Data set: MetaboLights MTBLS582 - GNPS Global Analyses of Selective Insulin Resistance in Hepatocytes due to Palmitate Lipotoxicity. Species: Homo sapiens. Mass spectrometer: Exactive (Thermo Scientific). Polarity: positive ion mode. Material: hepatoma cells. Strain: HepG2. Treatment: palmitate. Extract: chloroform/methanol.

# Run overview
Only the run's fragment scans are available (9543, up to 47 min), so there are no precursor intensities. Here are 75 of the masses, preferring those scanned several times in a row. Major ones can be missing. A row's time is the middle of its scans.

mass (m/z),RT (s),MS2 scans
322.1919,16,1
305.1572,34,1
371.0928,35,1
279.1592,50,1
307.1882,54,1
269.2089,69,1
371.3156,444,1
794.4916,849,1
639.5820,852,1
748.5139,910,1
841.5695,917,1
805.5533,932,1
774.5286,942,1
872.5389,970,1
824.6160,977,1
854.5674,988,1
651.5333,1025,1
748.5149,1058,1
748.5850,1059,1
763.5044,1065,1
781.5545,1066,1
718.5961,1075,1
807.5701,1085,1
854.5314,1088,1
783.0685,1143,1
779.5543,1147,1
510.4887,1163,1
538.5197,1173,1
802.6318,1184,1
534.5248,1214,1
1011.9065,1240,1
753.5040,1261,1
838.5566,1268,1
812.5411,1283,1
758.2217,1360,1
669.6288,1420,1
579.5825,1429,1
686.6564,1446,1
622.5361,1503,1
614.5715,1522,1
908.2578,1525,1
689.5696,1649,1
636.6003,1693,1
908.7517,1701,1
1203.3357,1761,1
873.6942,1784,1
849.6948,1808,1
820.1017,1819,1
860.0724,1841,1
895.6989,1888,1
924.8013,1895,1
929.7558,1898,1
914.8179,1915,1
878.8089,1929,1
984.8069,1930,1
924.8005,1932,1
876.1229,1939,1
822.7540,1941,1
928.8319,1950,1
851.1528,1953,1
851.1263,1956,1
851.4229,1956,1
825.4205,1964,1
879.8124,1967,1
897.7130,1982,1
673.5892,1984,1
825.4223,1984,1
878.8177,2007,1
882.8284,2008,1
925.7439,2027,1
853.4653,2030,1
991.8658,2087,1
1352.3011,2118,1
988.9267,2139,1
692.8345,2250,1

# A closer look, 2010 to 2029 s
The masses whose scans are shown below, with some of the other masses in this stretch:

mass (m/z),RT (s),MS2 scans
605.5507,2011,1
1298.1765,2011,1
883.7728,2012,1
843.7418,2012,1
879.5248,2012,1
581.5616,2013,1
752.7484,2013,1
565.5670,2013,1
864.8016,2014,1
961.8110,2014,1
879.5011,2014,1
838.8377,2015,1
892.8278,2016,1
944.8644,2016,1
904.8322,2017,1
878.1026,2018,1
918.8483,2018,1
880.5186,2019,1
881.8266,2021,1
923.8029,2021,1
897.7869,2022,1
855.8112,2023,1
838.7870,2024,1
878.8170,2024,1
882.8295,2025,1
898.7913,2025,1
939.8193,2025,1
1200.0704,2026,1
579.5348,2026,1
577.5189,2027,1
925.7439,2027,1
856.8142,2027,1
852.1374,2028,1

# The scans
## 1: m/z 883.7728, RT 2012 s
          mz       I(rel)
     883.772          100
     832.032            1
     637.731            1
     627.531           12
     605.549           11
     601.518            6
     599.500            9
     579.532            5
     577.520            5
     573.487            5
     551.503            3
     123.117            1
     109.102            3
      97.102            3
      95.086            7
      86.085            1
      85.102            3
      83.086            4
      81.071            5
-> Ion formula C55H104NaO6+; adduct and structure open.
Annotated peaks: 81.071: C6H9+ | 83.086: C6H11+ | 85.102: C6H13+ | 95.086: C7H11+ | 97.102: C7H13+ | 109.102: C8H13+ | 123.117: C9H15+ | 551.503: C33H68NaO4+ | 573.487: C35H66NaO4+ | 601.518: C37H70NaO4+ | 605.549: C37H74NaO4+ | 883.772: C55H104NaO6+ precursor

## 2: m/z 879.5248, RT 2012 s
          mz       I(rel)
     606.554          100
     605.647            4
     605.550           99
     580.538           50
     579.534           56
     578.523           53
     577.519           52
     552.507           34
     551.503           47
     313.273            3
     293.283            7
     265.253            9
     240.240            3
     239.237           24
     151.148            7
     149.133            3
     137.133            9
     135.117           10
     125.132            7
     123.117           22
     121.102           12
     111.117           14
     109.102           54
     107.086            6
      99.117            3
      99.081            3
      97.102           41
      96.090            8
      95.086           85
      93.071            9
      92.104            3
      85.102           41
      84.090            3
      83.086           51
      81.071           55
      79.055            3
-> Small ions: 151.148 C11H19+, 137.133 C10H17+, 135.117 C10H15+, 123.117 C9H15+, 121.102 C9H13+, 111.117 C8H15+, 109.102 C8H13+, 107.086 C8H11+, 97.102 C7H13+, 95.086 C7H11+, 93.071 C7H9+, 85.102 C6H13+, 83.086 C6H11+, 81.071 C6H9+. Formula: undetermined. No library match.

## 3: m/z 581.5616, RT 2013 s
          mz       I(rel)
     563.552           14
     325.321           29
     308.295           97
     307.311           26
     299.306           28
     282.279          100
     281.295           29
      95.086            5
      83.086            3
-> Likely formula C36H72N2O3 ([M+H]+, ion C36H73N2O3+).

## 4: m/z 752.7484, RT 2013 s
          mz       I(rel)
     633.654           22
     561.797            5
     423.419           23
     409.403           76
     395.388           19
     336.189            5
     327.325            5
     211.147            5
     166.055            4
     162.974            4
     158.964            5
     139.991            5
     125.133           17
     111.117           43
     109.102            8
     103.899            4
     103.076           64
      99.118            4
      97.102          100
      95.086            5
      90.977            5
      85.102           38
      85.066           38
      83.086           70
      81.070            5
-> Likely formula C48H94O4 ([M+NH4]+, ion C48H98NO4+). Class: Glycerolipids.
Annotated peaks: 81.070: C6H9+ | 83.086: C6H11+ | 85.066: C5H9O+ | 85.102: C6H13+ | 95.086: C7H11+ | 97.102: C7H13+ | 103.076: C5H11O2+ | 109.102: C8H13+ | 111.117: C8H15+ | 125.133: C9H17+

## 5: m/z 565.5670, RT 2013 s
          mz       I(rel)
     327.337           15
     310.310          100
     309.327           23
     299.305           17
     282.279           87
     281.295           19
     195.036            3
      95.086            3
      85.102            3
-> Ion formula C36H73N2O2+; adduct and structure open.

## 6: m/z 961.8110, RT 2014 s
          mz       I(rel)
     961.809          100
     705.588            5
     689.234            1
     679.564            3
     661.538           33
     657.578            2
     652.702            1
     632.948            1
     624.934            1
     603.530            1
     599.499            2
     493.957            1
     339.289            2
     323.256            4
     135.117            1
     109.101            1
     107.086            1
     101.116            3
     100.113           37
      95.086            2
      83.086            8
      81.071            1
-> Small ions: 100.113 C6H14N+, 83.086 C6H11+. Formula: undetermined. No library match.

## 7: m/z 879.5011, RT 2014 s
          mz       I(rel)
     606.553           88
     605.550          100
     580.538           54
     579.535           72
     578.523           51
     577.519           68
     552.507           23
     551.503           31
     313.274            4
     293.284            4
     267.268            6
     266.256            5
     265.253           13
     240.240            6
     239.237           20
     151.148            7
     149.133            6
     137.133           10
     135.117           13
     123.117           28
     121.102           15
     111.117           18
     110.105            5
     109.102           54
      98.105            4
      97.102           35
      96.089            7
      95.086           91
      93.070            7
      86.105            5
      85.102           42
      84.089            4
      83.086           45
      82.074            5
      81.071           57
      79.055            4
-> Small ions: 149.133 C11H17+, 137.133 C10H17+, 123.117 C9H15+, 121.102 C9H13+, 111.117 C8H15+, 109.102 C8H13+, 97.102 C7H13+, 95.086 C7H11+, 93.070 C7H9+, 85.102 C6H13+, 83.086 C6H11+, 81.071 C6H9+. Formula: undetermined. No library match.

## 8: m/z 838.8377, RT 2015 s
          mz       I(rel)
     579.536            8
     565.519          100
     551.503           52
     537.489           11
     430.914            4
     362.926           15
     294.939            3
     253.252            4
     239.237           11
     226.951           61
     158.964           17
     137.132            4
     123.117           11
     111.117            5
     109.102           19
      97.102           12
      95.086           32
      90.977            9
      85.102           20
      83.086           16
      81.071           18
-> Likely salt cluster ion. A better scan would help confirm this.

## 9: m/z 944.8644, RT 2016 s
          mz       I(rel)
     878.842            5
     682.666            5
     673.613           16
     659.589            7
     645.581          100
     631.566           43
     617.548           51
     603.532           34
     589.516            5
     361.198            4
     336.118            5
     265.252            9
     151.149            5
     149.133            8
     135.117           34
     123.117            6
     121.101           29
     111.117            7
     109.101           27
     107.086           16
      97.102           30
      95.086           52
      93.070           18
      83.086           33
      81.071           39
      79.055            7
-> triacylglycerol; TG 57:3; C60H110O6; [M+NH4]+.
Annotated peaks: 79.055: C6H7+ | 81.071: C6H9+ | 83.086: C6H11+ | 93.070: C7H9+ | 95.086: C7H11+ | 97.102: C7H13+ | 107.086: C8H11+ | 109.101: C8H13+ | 111.117: C8H15+ | 121.101: C9H13+ | 123.117: C9H15+ | 135.117: C10H15+ | 149.133: C11H17+ | 151.149: C11H19+

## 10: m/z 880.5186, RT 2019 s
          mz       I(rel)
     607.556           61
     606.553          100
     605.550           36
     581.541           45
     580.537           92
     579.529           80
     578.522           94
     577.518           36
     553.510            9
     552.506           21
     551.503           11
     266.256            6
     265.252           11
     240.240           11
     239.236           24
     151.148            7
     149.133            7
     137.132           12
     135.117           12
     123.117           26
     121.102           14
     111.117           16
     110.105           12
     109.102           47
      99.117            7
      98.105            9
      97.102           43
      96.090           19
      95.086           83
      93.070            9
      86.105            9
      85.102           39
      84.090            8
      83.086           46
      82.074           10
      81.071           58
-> Small ions: 149.133 C11H17+, 135.117 C10H15+, 123.117 C9H15+, 121.102 C9H13+, 111.117 C8H15+, 109.102 C8H13+, 99.117 C7H15+, 97.102 C7H13+, 95.086 C7H11+, 93.070 C7H9+, 85.102 C6H13+, 83.086 C6H11+, 81.071 C6H9+. Formula: undetermined. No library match.

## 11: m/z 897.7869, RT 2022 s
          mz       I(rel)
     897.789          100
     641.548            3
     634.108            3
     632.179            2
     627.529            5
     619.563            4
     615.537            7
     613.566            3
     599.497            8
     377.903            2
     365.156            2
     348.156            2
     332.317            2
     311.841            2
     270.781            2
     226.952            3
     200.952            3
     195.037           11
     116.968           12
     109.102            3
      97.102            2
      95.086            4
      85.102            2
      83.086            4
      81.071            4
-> Ion formula probably C56H106NaO6+. Another ion of the same compound would help confirm this.

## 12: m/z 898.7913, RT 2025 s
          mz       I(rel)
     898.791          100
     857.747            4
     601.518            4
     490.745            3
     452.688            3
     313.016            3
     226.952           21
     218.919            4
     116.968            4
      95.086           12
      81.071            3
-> Small ions: 95.086 C7H11+, 81.071 C6H9+. Formula: undetermined. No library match.

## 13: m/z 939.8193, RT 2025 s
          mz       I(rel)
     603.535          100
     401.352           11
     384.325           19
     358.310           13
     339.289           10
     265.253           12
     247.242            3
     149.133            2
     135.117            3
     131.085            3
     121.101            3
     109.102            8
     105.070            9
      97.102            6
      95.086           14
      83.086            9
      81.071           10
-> Small ions: 109.102 C8H13+, 105.070 C8H9+, 97.102 C7H13+, 95.086 C7H11+, 83.086 C6H11+, 81.071 C6H9+. Formula: undetermined. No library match.

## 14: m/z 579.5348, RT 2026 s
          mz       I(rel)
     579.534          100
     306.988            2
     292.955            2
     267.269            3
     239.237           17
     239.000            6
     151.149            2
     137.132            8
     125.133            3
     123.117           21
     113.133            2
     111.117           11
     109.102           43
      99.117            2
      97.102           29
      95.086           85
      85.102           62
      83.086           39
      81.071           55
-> Ion formula C37H71O4+; adduct and structure open.
Annotated peaks: 81.071: C6H9+ | 83.086: C6H11+ | 85.102: C6H13+ | 95.086: C7H11+ | 97.102: C7H13+ | 109.102: C8H13+ | 111.117: C8H15+ | 123.117: C9H15+ | 137.132: C10H17+ | 239.237: C16H31O+ | 267.269: C18H35O+ | 579.534: C37H71O4+ precursor

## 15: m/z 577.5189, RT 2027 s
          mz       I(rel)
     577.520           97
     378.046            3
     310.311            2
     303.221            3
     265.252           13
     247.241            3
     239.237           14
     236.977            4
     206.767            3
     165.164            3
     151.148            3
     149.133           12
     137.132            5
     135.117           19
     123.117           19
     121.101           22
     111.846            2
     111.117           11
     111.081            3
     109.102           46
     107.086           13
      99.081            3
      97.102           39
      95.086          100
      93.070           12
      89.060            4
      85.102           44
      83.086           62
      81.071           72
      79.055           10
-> Ion formula C37H69O4+; adduct and structure open.
Annotated peaks: 79.055: C6H7+ | 81.071: C6H9+ | 83.086: C6H11+ | 85.102: C6H13+ | 93.070: C7H9+ | 95.086: C7H11+ | 97.102: C7H13+ | 107.086: C8H11+ | 109.102: C8H13+ | 111.117: C8H15+ | 121.101: C9H13+ | 123.117: C9H15+ | 135.117: C10H15+ | 137.132: C10H17+ | 149.133: C11H17+ | 577.520: C37H69O4+ precursor

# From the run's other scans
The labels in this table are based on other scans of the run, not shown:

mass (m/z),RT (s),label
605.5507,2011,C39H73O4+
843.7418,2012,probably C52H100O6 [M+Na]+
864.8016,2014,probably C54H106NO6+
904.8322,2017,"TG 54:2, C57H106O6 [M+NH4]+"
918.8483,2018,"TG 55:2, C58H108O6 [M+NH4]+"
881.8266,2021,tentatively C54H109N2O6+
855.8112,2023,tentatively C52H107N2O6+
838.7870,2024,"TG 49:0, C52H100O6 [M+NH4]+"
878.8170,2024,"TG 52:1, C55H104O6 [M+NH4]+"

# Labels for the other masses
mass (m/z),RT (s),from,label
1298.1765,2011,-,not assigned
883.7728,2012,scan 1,C55H104NaO6+
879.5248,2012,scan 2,not assigned
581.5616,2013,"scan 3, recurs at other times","probably C36H72N2O3 [M+H]+ (perhaps background, or a peak's tail)"
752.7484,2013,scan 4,probably C48H94O4 [M+NH4]+
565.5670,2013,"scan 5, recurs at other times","probably C36H73N2O2+ (perhaps background, or a peak's tail)"
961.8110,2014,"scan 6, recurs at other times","not assigned (perhaps background, or a peak's tail)"
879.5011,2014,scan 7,not assigned
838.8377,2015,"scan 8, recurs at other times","probably a salt cluster ion (perhaps background, or a peak's tail)"
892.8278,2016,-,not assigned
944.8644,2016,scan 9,"TG 57:3, C60H110O6 [M+NH4]+"
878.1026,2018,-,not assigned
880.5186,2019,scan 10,not assigned
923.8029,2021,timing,probably [M+Na]+ of the molecule that gives 918.8483 (TG 55:2)
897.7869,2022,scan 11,tentatively C56H106NaO6+
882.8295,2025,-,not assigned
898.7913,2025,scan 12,not assigned
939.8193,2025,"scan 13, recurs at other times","not assigned (perhaps background, or a peak's tail)"
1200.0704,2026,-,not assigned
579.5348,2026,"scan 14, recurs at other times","C37H71O4+ (perhaps background, or a peak's tail)"
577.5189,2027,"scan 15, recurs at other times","C37H69O4+ (perhaps background, or a peak's tail)"
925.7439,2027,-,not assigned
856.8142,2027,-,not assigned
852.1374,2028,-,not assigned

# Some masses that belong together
- At 2018 s, 2 masses probably come from one molecule, TG 55:2 (C58H108O6): 918.8483 [M+NH4]+ and 923.8029 [M+Na]+.